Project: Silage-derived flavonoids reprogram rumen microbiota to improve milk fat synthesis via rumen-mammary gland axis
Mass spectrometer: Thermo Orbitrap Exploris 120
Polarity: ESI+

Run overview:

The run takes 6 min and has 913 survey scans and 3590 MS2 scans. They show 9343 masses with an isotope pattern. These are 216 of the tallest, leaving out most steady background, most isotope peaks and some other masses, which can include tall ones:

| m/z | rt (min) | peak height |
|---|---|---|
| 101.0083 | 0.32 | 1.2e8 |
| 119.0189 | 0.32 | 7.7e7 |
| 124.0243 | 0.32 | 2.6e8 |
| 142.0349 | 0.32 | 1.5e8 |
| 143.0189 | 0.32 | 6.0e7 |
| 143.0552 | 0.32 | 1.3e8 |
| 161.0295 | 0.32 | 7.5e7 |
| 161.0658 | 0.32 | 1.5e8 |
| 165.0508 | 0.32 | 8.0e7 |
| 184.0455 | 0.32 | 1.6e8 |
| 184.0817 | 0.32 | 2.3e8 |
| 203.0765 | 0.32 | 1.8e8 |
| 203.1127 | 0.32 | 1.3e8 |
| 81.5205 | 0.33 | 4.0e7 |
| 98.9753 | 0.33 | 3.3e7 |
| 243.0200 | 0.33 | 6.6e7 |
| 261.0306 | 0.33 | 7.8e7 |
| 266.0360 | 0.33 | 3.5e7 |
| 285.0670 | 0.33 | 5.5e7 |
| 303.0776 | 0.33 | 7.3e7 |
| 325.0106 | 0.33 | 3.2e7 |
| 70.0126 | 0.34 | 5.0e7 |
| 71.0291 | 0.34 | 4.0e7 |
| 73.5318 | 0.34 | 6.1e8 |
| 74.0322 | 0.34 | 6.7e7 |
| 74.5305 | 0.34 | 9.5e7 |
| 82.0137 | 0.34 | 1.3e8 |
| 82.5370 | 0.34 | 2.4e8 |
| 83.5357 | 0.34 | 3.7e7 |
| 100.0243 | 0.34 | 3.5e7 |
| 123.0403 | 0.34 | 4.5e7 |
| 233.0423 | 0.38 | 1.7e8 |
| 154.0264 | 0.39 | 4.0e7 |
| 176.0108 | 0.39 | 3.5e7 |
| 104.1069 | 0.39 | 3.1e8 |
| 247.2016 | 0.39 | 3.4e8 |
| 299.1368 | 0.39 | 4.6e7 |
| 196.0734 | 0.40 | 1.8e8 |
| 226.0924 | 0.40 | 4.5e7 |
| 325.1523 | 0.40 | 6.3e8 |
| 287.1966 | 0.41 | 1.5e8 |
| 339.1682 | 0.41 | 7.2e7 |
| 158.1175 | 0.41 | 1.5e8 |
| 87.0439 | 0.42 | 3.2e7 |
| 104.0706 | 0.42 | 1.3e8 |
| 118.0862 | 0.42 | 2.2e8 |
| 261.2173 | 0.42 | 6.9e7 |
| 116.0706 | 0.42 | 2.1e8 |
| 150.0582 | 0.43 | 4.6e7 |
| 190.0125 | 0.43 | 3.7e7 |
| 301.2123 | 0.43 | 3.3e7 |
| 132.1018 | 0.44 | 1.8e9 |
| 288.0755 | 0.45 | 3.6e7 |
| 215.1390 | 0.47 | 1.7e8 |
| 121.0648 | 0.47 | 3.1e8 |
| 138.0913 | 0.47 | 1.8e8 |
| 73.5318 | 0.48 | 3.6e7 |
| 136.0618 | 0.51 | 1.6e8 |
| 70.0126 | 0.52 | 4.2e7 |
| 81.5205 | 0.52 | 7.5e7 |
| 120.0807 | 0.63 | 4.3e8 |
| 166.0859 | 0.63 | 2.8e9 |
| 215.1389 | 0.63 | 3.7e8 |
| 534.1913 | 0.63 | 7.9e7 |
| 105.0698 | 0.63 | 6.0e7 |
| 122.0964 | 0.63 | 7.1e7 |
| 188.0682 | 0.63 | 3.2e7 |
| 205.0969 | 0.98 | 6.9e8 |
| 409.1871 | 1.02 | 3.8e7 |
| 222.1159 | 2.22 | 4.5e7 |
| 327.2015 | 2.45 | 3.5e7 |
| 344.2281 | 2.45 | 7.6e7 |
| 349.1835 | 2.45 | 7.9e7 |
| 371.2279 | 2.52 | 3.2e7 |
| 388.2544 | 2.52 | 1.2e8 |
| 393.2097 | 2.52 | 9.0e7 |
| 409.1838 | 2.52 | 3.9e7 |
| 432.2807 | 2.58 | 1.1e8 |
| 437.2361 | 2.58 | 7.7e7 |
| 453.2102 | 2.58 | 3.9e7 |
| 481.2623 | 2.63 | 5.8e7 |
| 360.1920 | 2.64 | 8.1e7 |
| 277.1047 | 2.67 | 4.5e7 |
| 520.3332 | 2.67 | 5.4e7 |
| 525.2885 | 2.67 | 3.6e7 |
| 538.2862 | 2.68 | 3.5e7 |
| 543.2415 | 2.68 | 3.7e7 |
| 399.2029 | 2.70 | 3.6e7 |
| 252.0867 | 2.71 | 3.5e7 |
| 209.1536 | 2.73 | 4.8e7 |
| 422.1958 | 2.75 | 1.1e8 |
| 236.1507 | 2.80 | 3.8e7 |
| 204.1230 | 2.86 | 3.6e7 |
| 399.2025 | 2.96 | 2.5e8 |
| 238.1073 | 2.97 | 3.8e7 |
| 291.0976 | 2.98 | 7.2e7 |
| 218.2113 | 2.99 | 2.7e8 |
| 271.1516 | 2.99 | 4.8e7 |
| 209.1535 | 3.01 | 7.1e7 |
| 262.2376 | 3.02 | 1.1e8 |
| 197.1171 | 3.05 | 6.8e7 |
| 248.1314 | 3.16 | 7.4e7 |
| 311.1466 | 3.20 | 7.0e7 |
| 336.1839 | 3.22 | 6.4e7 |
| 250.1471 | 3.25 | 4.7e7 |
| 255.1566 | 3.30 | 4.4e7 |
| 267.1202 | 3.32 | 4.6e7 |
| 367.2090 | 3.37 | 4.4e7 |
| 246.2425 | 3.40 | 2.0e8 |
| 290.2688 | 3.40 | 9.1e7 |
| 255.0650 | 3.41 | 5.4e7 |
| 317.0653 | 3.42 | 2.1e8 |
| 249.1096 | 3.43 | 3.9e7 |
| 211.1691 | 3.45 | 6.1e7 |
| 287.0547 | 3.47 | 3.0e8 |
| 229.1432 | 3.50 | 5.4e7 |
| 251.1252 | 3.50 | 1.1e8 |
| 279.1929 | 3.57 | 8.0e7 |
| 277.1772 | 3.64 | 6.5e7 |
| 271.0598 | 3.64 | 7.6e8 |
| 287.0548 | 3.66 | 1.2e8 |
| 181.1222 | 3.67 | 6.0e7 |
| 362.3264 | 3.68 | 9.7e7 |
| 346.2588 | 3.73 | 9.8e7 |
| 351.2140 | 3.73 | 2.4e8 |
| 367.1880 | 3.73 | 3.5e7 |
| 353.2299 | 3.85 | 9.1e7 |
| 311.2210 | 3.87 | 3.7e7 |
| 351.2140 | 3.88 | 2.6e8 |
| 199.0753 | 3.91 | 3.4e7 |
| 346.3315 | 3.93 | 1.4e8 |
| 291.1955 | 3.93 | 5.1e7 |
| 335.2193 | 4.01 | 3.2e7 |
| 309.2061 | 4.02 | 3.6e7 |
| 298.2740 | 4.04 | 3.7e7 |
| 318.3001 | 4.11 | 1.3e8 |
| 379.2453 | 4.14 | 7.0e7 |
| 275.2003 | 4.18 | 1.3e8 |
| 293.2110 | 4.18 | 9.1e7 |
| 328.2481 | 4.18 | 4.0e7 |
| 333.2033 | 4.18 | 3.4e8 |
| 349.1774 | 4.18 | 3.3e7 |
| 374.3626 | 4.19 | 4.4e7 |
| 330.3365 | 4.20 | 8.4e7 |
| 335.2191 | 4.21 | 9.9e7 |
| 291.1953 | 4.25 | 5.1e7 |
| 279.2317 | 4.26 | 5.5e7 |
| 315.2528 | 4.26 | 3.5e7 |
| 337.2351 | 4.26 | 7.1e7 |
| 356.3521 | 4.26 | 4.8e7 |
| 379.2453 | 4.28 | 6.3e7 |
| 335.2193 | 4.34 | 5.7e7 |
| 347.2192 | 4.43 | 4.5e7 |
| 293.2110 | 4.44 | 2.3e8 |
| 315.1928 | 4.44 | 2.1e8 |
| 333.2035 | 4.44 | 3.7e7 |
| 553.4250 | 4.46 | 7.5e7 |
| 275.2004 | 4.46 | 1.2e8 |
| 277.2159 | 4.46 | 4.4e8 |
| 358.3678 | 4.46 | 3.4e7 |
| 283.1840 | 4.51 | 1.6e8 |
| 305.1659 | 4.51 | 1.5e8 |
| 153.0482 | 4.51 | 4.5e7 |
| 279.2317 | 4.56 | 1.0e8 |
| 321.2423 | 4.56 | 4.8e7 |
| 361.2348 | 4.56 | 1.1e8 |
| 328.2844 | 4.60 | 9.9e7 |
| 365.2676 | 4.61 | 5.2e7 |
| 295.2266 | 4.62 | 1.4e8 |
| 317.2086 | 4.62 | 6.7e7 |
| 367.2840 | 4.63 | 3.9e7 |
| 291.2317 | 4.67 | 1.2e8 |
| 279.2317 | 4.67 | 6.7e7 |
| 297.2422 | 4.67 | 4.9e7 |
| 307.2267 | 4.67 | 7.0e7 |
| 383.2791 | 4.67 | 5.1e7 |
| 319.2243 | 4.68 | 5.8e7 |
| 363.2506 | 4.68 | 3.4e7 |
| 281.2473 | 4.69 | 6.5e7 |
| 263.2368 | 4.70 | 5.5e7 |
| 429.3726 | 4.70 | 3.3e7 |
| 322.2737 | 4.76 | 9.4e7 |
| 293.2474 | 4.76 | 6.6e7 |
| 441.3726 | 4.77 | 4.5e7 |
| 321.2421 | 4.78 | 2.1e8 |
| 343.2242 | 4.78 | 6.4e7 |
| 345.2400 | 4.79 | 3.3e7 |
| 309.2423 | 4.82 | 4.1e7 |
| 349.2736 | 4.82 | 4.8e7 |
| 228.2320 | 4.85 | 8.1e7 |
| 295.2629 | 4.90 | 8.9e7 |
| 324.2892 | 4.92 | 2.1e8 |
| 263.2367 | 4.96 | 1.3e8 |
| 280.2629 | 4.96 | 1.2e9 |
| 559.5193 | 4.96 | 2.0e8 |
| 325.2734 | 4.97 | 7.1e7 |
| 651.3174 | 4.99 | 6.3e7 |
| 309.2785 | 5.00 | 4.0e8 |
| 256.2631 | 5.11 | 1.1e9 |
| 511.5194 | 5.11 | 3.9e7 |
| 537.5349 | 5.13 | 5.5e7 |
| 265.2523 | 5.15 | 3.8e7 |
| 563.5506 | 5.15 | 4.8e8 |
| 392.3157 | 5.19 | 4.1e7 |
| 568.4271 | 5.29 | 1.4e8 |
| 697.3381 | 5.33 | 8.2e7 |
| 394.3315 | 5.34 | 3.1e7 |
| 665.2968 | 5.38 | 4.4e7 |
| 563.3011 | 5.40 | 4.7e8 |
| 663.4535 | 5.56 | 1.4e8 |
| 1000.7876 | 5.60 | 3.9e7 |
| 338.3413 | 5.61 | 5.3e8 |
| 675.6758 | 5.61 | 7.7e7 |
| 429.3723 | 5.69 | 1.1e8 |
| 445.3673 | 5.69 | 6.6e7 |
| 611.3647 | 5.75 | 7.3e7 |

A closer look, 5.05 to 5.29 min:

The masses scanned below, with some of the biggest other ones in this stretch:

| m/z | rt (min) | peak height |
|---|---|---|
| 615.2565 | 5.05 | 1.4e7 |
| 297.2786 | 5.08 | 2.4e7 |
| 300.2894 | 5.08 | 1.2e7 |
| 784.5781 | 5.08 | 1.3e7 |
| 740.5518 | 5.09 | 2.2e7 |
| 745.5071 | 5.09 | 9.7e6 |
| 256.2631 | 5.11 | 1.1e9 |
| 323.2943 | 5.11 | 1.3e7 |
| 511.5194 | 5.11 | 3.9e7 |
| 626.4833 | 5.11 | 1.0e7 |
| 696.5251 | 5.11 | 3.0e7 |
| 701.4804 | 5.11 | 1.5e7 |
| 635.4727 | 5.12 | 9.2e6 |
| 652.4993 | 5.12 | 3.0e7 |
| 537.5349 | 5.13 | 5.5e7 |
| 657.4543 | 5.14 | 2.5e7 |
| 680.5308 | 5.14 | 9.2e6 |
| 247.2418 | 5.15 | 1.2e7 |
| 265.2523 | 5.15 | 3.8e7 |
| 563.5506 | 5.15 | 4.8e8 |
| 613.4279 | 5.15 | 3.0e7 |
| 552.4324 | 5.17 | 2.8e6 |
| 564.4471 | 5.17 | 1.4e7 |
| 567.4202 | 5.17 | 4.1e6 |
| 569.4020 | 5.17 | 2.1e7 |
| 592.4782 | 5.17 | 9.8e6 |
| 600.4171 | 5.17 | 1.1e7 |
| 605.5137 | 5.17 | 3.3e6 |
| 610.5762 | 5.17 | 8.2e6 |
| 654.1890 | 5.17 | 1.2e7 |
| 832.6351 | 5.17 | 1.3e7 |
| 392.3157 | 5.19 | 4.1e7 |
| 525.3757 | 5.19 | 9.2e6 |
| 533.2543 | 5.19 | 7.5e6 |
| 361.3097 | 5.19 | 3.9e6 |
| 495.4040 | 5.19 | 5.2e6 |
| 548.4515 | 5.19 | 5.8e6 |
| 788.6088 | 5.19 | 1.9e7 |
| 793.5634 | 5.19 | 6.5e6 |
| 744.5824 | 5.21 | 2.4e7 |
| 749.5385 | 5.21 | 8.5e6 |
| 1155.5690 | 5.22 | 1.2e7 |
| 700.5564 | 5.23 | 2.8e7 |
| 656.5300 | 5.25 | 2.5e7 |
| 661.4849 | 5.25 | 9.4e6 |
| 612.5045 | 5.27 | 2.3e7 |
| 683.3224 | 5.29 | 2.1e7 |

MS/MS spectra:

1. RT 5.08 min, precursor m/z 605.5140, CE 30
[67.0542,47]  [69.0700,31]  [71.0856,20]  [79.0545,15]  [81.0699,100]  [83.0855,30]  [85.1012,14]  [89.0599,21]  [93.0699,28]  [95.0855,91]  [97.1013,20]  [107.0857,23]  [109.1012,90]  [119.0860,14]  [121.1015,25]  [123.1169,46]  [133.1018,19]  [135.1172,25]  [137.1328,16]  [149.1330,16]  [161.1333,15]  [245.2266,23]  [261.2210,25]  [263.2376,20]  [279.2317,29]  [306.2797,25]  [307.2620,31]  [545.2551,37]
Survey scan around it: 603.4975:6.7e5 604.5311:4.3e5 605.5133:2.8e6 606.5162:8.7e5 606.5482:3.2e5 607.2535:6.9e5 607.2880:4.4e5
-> Low-mass fragments fit 149.1330 C11H17+, 137.1328 C10H17+, 135.1172 C10H15+, 133.1018 C10H13+, 123.1169 C9H15+, 121.1015 C9H13+, 119.0860 C9H11+, 109.1012 C8H13+, 107.0857 C8H11+, 97.1013 C7H13+, 95.0855 C7H11+, 93.0699 C7H9+, 89.0599 C4H9O2+, 85.1012 C6H13+, 83.0855 C6H11+, 81.0699 C6H9+, 79.0545 C6H7+, 71.0856 C5H11+, 69.0700 C5H9+, 67.0542 C5H7+. Possible markers: 89.0599 (polyethylene glycol unit). No confident formula. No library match.

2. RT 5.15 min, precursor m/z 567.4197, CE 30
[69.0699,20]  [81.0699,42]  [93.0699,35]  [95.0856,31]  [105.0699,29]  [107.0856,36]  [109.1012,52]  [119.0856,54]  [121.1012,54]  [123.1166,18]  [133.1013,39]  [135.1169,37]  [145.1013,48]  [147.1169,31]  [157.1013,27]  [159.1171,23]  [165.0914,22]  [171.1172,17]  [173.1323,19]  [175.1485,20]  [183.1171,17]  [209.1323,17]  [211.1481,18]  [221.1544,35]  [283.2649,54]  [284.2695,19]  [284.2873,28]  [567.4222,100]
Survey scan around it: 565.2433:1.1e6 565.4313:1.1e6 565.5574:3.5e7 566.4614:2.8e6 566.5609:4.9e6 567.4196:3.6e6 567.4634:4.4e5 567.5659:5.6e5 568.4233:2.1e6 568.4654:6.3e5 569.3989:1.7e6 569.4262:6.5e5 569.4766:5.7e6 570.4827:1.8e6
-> Ion C40H55O2+, likely [M+H]+ of C40H54O2; structure open. Confidence 0.82. Class: Prenol lipids.
Ranked candidates for C40H54O2 [M+H]+:
- Diatoxanthin, CC(C#CC1=C(C)CC(O)CC1(C)C)=CC=CC(C)=CC=CC=C(C)C=CC=C(C)C=CC1=C(C)CC(O)CC1(C)C: 0.10
- something else: 0.90
Fragment ions:
- m/z 69.0699 C5H9+
- m/z 81.0699 C6H9+
- m/z 93.0699 C7H9+
- m/z 95.0856 C7H11+
- m/z 105.0699 C8H9+
- m/z 107.0856 C8H11+
- m/z 109.1012 C8H13+
- m/z 119.0856 C9H11+
- m/z 121.1012 C9H13+
- m/z 123.1166 C9H15+
- m/z 133.1013 C10H13+
- m/z 135.1169 C10H15+
- m/z 145.1013 C11H13+
- m/z 147.1169 C11H15+
- m/z 157.1013 C12H13+
- m/z 159.1171 C12H15+
- m/z 165.0914 C10H13O2+
- m/z 171.1172 C13H15+
- m/z 173.1323 C13H17+
- m/z 175.1485 C13H19+
- m/z 183.1171 C14H15+
- m/z 209.1323 C16H17+
- m/z 211.1481 C16H19+
- m/z 221.1544 C14H21O2+
- m/z 567.4222 C40H55O2+ (precursor)

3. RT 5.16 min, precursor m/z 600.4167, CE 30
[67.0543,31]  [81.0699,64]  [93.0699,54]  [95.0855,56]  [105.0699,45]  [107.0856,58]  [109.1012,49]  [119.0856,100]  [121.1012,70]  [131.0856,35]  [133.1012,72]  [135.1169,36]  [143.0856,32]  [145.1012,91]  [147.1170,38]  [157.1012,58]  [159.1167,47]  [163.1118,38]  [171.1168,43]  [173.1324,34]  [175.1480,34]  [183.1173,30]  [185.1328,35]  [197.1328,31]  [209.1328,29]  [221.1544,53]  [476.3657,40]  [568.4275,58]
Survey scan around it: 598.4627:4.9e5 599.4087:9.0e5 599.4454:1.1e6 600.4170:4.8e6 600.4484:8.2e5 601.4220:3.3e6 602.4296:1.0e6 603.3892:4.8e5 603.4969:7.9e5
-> Low-mass fragments fit 173.1324 C13H17+, 171.1168 C13H15+, 163.1118 C11H15O+, 159.1167 C12H15+, 157.1012 C12H13+, 147.1170 C11H15+, 145.1012 C11H13+, 143.0856 C11H11+, 135.1169 C10H15+, 133.1012 C10H13+, 131.0856 C10H11+, 121.1012 C9H13+, 119.0856 C9H11+, 109.1012 C8H13+, 107.0856 C8H11+, 105.0699 C8H9+, 95.0855 C7H11+, 93.0699 C7H9+, 81.0699 C6H9+, 67.0543 C5H7+. Tentative formulas, best first: C36H59NO4P+, score 0.32. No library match.

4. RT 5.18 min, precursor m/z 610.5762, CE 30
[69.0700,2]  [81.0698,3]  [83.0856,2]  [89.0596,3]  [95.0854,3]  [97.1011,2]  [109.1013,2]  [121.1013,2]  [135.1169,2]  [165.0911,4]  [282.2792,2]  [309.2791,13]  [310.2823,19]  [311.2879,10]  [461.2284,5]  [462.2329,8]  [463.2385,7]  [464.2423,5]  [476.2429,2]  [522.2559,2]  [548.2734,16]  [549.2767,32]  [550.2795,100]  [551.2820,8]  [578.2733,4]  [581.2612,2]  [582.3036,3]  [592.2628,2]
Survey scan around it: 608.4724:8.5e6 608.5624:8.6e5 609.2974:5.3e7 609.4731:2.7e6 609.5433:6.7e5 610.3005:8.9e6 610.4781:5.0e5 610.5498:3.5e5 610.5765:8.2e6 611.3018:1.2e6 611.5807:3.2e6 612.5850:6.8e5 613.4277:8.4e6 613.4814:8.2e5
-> Best ion formula, uncertain: C38H76NO4+. The spectrum may be mixed.

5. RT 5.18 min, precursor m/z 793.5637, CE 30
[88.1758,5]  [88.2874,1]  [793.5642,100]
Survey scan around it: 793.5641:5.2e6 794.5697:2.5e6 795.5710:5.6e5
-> Ion formula C40H82NaO13+; adduct and structure open. Another ion of the same compound would help confirm this.

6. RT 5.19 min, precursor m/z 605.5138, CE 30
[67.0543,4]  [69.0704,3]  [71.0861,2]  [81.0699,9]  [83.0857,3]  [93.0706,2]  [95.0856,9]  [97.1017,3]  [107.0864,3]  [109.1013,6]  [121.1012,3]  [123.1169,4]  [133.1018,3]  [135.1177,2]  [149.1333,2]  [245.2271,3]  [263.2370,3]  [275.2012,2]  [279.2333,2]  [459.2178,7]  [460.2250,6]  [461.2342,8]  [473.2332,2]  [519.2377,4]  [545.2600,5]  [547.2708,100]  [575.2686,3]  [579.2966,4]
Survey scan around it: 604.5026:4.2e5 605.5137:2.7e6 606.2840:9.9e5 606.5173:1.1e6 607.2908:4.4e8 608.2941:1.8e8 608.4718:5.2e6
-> Best ion formula, uncertain: C38H69O5+. Some main peaks are unassigned, so the spectrum may be mixed.

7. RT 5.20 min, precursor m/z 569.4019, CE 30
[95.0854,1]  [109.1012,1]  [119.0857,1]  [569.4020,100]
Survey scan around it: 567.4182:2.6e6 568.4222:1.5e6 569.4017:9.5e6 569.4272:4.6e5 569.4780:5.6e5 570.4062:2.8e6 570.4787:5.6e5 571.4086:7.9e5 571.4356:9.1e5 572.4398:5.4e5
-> Likely CCCCCCCCC=CCCCCCCCC(=O)OCCOCCOCCOCCOCCOCCO or a close isomer (C30H58O8, [M+Na]+). Confidence 0.71. Class: Fatty Acyls. Another ion of the same compound would help confirm this.
Fragment ions:
- m/z 95.0854 C7H11+
- m/z 109.1012 C8H13+
- m/z 119.0857 C9H11+
- m/z 569.4020 C30H58NaO8+ (precursor)

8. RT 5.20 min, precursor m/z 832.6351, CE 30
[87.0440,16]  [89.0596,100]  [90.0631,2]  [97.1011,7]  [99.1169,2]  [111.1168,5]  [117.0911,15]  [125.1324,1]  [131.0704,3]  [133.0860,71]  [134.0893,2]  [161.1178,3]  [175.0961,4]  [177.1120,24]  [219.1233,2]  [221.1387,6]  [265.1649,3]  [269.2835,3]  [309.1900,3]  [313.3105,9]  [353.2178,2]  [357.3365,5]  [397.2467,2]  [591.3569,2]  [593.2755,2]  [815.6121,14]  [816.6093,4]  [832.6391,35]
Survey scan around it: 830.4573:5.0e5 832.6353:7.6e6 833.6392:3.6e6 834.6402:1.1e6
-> Ion C42H90NO14+, likely [M+NH4]+ of C42H86O14; structure open. Confidence 0.95. Class: Organooxygen compounds.
Fragment ions:
- m/z 87.0440 C4H7O2+
- m/z 89.0596 C4H9O2+
- m/z 97.1011 C7H13+
- m/z 111.1168 C8H15+
- m/z 117.0911 C6H13O2+
- m/z 133.0860 C6H13O3+
- m/z 175.0961 C8H15O4+
- m/z 177.1120 C8H17O4+
- m/z 221.1387 C10H21O5+
- m/z 313.3105 C20H41O2+
- m/z 357.3365 C22H45O3+
- m/z 815.6121 C42H87O14+
- m/z 832.6391 C42H90NO14+ (precursor)

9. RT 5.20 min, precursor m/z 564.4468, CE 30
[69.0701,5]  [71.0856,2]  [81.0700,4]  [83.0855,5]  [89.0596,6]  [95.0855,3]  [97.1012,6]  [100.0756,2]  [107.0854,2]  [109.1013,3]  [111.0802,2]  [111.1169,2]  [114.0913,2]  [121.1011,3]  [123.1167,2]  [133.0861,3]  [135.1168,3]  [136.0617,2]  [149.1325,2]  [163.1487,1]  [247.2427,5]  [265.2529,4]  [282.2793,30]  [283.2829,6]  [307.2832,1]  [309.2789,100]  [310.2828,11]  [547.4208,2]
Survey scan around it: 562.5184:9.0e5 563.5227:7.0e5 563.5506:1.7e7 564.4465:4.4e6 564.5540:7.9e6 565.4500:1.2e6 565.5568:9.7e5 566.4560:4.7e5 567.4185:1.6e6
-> Comes out with scan 7, and together they fit one molecule, C30H58O8, as [M+Na]+ there and [M+NH4]+ here. The ion is then C30H62NO8+.
Fragment ions:
- m/z 69.0701 C5H9+
- m/z 83.0855 C6H11+
- m/z 97.1012 C7H13+
- m/z 247.2427 C18H31+
- m/z 265.2529 C18H33O+
- m/z 282.2793 C18H36NO+
- m/z 309.2789 C20H37O2+

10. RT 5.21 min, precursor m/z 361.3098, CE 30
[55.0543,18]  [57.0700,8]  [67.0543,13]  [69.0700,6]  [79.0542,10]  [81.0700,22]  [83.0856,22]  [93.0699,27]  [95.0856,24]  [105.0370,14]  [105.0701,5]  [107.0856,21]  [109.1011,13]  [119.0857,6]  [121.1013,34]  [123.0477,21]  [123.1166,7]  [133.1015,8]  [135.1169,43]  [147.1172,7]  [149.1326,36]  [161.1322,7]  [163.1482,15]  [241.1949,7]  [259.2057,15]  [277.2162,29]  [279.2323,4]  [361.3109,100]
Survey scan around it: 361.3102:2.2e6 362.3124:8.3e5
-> Ion formula C24H41O2+; adduct and structure open. Confidence 0.99.
Fragment ions:
- m/z 55.0543 C4H7+
- m/z 57.0700 C4H9+
- m/z 67.0543 C5H7+
- m/z 69.0700 C5H9+
- m/z 79.0542 C6H7+
- m/z 81.0700 C6H9+
- m/z 83.0856 C6H11+
- m/z 93.0699 C7H9+
- m/z 95.0856 C7H11+
- m/z 105.0701 C8H9+
- m/z 107.0856 C8H11+
- m/z 109.1011 C8H13+
- m/z 119.0857 C9H11+
- m/z 121.1013 C9H13+
- m/z 123.1166 C9H15+
- m/z 133.1015 C10H13+
- m/z 135.1169 C10H15+
- m/z 147.1172 C11H15+
- m/z 149.1326 C11H17+
- m/z 161.1322 C12H17+
- m/z 163.1482 C12H19+
- m/z 259.2057 C18H27O+
- m/z 277.2162 C18H29O2+
- m/z 279.2323 C18H31O2+
- m/z 361.3109 C24H41O2+ (precursor)

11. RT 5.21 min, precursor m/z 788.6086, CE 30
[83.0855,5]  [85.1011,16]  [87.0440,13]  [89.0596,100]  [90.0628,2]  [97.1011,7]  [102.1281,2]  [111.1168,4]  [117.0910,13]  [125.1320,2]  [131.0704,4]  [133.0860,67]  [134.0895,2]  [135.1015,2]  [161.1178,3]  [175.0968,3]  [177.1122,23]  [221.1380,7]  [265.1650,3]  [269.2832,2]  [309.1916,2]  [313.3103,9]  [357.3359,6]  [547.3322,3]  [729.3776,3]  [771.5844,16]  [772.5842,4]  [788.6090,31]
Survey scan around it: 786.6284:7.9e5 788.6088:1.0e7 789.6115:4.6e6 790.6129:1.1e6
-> Tentatively CCCCCCCCCCCCCCCCOCCOCCOCCOCCOCCOCCOCCOCCOCCOCCOCCOCCO or a related isomer (C40H82O13, [M+NH4]+). Confidence 0.52. Class: Organooxygen compounds.
Ranked candidates for C40H82O13 [M+NH4]+:
- CCCCCCCCCCCCCCCCOCCOCCOCCOCCOCCOCCOCCOCCOCCOCCOCCOCCO: 0.38
- CCCCCCCCC(CCCCCC)COCCOCCOCCOCCOCCOCCOCCOCCOCCOCCOCCOCCO: 0.05
- CCCCCCCCCCCCC(CC)COCCOCCOCCOCCOCCOCCOCCOCCOCCOCCOCCOCCO: 0.04
- something else: 0.53
Fragment ions:
- m/z 83.0855 C6H11+
- m/z 85.1011 C6H13+
- m/z 87.0440 C4H7O2+
- m/z 89.0596 C4H9O2+
- m/z 97.1011 C7H13+
- m/z 111.1168 C8H15+
- m/z 117.0910 C6H13O2+
- m/z 131.0704 C6H11O3+
- m/z 133.0860 C6H13O3+
- m/z 177.1122 C8H17O4+
- m/z 221.1380 C10H21O5+
- m/z 313.3103 C20H41O2+
- m/z 357.3359 C22H45O3+
- m/z 771.5844 C40H83O13+
- m/z 788.6090 C40H86NO13+ (precursor)

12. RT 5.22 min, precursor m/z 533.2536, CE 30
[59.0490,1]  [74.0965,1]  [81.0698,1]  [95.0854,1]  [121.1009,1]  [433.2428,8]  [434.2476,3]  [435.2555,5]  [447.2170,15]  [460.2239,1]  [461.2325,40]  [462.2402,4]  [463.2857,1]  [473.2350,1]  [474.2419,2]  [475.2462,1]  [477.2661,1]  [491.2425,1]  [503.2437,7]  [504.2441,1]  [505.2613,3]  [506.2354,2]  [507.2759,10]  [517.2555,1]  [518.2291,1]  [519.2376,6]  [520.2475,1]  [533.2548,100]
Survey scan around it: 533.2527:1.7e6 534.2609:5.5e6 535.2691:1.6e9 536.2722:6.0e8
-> Neutral losses: CH2O to 503.2437. No confident formula. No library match.

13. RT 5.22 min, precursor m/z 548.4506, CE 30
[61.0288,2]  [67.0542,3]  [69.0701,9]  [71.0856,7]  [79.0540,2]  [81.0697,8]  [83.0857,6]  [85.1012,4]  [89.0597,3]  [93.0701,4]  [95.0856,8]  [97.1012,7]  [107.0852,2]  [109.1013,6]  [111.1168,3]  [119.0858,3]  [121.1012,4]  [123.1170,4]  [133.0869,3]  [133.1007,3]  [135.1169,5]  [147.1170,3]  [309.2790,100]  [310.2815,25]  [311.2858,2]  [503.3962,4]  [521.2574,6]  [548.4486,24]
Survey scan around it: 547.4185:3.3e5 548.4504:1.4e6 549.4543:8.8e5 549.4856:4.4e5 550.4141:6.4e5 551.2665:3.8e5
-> Ion C30H62NO7+, likely [M+NH4]+ of C30H58O7; structure open. Some main peaks are unassigned, so the spectrum may be mixed.

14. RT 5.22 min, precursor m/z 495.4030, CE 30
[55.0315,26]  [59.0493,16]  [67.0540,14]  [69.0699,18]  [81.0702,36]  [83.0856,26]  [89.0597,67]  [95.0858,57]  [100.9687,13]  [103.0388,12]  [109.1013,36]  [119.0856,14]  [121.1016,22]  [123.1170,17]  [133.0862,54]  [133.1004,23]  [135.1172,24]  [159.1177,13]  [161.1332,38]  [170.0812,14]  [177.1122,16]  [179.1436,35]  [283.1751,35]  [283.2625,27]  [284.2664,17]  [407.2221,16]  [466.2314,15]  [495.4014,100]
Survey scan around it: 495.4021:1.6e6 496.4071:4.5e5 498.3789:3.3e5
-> Low-mass fragments fit 170.0812 C8H12NO3+, 135.1172 C10H15+, 133.0862 C6H13O3+, 123.1170 C9H15+, 121.1016 C9H13+, 119.0856 C9H11+, 109.1013 C8H13+, 103.0388 C4H7O3+, 95.0858 C7H11+, 89.0597 C4H9O2+, 83.0856 C6H11+, 81.0702 C6H9+, 69.0699 C5H9+, 67.0540 C5H7+, 59.0493 C3H7O+. Possible markers: 133.0862 (polyethylene glycol unit), 89.0597 (polyethylene glycol unit). No confident formula. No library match.

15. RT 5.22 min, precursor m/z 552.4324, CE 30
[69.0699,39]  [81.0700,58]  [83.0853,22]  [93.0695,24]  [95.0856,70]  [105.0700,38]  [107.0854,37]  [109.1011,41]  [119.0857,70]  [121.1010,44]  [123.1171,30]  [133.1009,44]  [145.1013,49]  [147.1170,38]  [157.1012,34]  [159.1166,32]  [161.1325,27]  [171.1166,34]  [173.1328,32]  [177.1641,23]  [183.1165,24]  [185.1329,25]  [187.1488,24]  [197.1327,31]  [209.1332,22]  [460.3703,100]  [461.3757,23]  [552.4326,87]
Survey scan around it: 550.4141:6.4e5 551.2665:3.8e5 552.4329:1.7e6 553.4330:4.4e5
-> Low-mass fragments fit 173.1328 C13H17+, 171.1166 C13H15+, 161.1325 C12H17+, 159.1166 C12H15+, 157.1012 C12H13+, 147.1170 C11H15+, 145.1013 C11H13+, 133.1009 C10H13+, 123.1171 C9H15+, 121.1010 C9H13+, 119.0857 C9H11+, 109.1011 C8H13+, 107.0854 C8H11+, 105.0700 C8H9+, 95.0856 C7H11+, 93.0695 C7H9+, 83.0853 C6H11+, 81.0700 C6H9+, 69.0699 C5H9+. No confident formula. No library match.

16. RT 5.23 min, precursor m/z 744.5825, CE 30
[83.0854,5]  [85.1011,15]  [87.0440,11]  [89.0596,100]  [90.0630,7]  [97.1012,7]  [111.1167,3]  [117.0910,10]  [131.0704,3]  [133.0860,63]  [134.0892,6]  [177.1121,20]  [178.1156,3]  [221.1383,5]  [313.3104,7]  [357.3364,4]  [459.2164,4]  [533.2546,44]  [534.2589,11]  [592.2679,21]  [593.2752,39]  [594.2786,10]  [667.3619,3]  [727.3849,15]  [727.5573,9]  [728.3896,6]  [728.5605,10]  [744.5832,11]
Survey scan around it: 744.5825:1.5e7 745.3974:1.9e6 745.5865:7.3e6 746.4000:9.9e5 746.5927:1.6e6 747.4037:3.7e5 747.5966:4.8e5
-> Tentatively CCCCCCCCCCCCCCCCOCCOCCOCCOCCOCCOCCOCCOCCOCCOCCOCCO or a related isomer (C38H78O12, [M+NH4]+). Confidence 0.57.
Fragment ions:
- m/z 83.0854 C6H11+
- m/z 85.1011 C6H13+
- m/z 87.0440 C4H7O2+
- m/z 89.0596 C4H9O2+
- m/z 97.1012 C7H13+
- m/z 117.0910 C6H13O2+
- m/z 133.0860 C6H13O3+
- m/z 177.1121 C8H17O4+
- m/z 221.1383 C10H21O5+
- m/z 313.3104 C20H41O2+
- m/z 727.5573 C38H79O12+
- m/z 744.5832 C38H82NO12+ (precursor)

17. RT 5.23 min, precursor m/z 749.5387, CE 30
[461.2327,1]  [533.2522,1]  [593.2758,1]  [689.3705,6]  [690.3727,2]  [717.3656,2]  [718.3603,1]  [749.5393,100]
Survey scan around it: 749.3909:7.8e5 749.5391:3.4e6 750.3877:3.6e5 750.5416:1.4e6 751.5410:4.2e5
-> Comes out with scan 16, and the two masses fit one molecule, C38H78O12, as [M+NH4]+ there and [M+Na]+ here. That would make the ion C38H78NaO12+.

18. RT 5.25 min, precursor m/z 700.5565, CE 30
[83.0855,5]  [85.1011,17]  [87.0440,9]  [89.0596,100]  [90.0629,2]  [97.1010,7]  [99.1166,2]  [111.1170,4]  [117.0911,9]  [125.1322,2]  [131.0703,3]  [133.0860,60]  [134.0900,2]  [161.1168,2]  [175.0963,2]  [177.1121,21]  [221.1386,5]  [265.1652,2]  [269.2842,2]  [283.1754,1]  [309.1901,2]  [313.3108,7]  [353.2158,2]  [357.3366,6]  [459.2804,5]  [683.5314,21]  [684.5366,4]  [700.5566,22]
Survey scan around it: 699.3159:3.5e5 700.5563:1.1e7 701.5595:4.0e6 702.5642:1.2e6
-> Tentatively CCCCCCCCCCCCCCCCOCCOCCOCCOCCOCCOCCOCCOCCOCCOCCO or a related isomer (C36H74O11, [M+NH4]+). Confidence 0.51. Class: Organooxygen compounds.
Fragment ions:
- m/z 83.0855 C6H11+
- m/z 85.1011 C6H13+
- m/z 87.0440 C4H7O2+
- m/z 89.0596 C4H9O2+
- m/z 97.1010 C7H13+
- m/z 117.0911 C6H13O2+
- m/z 133.0860 C6H13O3+
- m/z 177.1121 C8H17O4+
- m/z 221.1386 C10H21O5+
- m/z 313.3108 C20H41O2+
- m/z 357.3366 C22H45O3+
- m/z 459.2804 C20H43O11+
- m/z 683.5314 C36H75O11+
- m/z 700.5566 C36H78NO11+ (precursor)

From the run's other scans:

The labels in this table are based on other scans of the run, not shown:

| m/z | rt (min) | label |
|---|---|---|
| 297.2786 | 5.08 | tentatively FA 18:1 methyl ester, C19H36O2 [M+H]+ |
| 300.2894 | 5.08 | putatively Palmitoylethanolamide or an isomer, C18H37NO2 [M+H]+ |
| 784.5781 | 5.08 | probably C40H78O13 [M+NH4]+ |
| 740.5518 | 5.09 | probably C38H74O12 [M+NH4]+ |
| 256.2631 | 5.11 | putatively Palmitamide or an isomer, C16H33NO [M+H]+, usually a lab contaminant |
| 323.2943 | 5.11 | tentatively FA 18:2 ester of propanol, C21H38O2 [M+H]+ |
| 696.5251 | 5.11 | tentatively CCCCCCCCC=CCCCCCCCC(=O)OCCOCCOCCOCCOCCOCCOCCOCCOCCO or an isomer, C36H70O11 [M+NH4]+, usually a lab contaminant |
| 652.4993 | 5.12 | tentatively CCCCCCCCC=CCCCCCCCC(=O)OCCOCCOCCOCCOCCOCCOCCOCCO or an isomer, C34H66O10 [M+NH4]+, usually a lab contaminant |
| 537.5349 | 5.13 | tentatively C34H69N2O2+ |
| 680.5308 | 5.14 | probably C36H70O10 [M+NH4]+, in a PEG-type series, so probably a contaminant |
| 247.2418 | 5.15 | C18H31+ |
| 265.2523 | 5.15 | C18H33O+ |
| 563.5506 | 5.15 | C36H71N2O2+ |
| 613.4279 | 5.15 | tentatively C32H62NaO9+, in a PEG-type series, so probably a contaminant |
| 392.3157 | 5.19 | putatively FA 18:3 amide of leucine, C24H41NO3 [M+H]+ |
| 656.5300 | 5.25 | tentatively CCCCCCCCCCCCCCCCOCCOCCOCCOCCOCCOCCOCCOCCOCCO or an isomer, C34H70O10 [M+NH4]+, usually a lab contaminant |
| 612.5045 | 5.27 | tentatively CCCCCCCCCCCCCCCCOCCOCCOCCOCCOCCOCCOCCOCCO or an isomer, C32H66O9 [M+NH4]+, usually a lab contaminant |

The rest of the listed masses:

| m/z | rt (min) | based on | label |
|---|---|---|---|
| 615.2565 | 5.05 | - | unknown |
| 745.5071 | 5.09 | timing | probably [M+Na]+ of the molecule that gives 740.5518 (C38H74O12) |
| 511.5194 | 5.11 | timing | probably [2M+H]+ of the molecule that gives 256.2631 (putatively Palmitamide or an isomer), usually a lab contaminant |
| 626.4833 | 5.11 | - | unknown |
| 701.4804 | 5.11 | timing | probably [M+Na]+ of the molecule that gives 696.5251 (C36H70O11), usually a lab contaminant |
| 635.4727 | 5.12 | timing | probably [M+H]+ of the molecule that gives 652.4993 (C34H66O10), usually a lab contaminant |
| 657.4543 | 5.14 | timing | probably [M+Na]+ of the molecule that gives 652.4993 (C34H66O10), usually a lab contaminant |
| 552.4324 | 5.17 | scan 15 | unknown |
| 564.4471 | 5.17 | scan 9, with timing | probably [M+NH4]+ of the molecule that gives 569.4020 (likely CCCCCCCCC=CCCCCCCCC(=O)OCCOCCOCCOCCOCCOCCO or an isomer), usually a lab contaminant |
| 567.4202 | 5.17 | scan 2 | probably C40H54O2 [M+H]+ |
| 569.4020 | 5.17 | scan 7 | likely CCCCCCCCC=CCCCCCCCC(=O)OCCOCCOCCOCCOCCOCCO or an isomer, C30H58O8 [M+Na]+, usually a lab contaminant |
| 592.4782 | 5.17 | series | likely a PEG-type polymer or detergent, in a series with steps of C2H4O |
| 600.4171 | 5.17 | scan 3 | unknown |
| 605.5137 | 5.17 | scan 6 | tentatively C38H69O5+ (the spectrum may be mixed) |
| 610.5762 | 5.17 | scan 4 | tentatively C38H76NO4+ (the spectrum may be mixed) |
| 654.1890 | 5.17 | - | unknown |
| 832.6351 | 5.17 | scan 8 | probably C42H86O14 [M+NH4]+, in a PEG-type series, so probably a contaminant |
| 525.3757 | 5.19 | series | likely a PEG-type polymer or detergent, in a series with steps of C2H4O |
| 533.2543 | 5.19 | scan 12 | unknown |
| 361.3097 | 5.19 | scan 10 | C24H41O2+ |
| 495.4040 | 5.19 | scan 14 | unknown |
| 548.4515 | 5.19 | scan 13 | probably C30H58O7 [M+NH4]+ (the spectrum may be mixed), in a PEG-type series, so probably a contaminant |
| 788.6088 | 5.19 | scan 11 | tentatively CCCCCCCCCCCCCCCCOCCOCCOCCOCCOCCOCCOCCOCCOCCOCCOCCOCCO or an isomer, C40H82O13 [M+NH4]+, usually a lab contaminant |
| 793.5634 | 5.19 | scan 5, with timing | probably [M+Na]+ of the molecule that gives 788.6088 (C40H82O13), usually a lab contaminant |
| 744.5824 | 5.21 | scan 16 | tentatively CCCCCCCCCCCCCCCCOCCOCCOCCOCCOCCOCCOCCOCCOCCOCCOCCO or an isomer, C38H78O12 [M+NH4]+, usually a lab contaminant |
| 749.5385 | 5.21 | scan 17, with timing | probably [M+Na]+ of the molecule that gives 744.5824 (C38H78O12), usually a lab contaminant |
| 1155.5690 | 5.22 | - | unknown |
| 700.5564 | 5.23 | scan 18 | tentatively CCCCCCCCCCCCCCCCOCCOCCOCCOCCOCCOCCOCCOCCOCCOCCO or an isomer, C36H74O11 [M+NH4]+, usually a lab contaminant |
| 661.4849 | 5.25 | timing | probably [M+Na]+ of the molecule that gives 656.5300 (tentatively CCCCCCCCCCCCCCCCOCCOCCOCCOCCOCCOCCOCCOCCOCCO or an isomer), usually a lab contaminant |
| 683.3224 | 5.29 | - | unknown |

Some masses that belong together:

- At 5.09 min, 2 masses probably come from one molecule, C38H74O12: 740.5518 [M+NH4]+ and 745.5071 [M+Na]+.
- At 5.11 min, 2 masses probably come from one molecule, putatively Palmitamide or an isomer (C16H33NO), usually a lab contaminant: 256.2631 [M+H]+ and 511.5194 [2M+H]+.
- At 5.11 min, 2 masses probably come from one molecule, tentatively CCCCCCCCC=CCCCCCCCC(=O)OCCOCCOCCOCCOCCOCCOCCOCCOCCO or an isomer (C36H70O11), usually a lab contaminant: 696.5251 [M+NH4]+ and 701.4804 [M+Na]+.
- At 5.12 min, 3 masses probably come from one molecule, tentatively CCCCCCCCC=CCCCCCCCC(=O)OCCOCCOCCOCCOCCOCCOCCOCCO or an isomer (C34H66O10), usually a lab contaminant: 652.4993 [M+NH4]+, 635.4727 [M+H]+ and 657.4543 [M+Na]+.
- At 5.17 min, 2 masses probably come from one molecule, likely CCCCCCCCC=CCCCCCCCC(=O)OCCOCCOCCOCCOCCOCCO or an isomer (C30H58O8), usually a lab contaminant: 569.4020 [M+Na]+ and 564.4471 [M+NH4]+.
- At 5.19 min, 2 masses probably come from one molecule, tentatively CCCCCCCCCCCCCCCCOCCOCCOCCOCCOCCOCCOCCOCCOCCOCCOCCOCCO or an isomer (C40H82O13), usually a lab contaminant: 788.6088 [M+NH4]+ and 793.5634 [M+Na]+.
- At 5.21 min, 2 masses probably come from one molecule, tentatively CCCCCCCCCCCCCCCCOCCOCCOCCOCCOCCOCCOCCOCCOCCOCCOCCO or an isomer (C38H78O12), usually a lab contaminant: 744.5824 [M+NH4]+ and 749.5385 [M+Na]+.
- At 5.25 min, 2 masses probably come from one molecule, tentatively CCCCCCCCCCCCCCCCOCCOCCOCCOCCOCCOCCOCCOCCOCCO or an isomer (C34H70O10), usually a lab contaminant: 656.5300 [M+NH4]+ and 661.4849 [M+Na]+.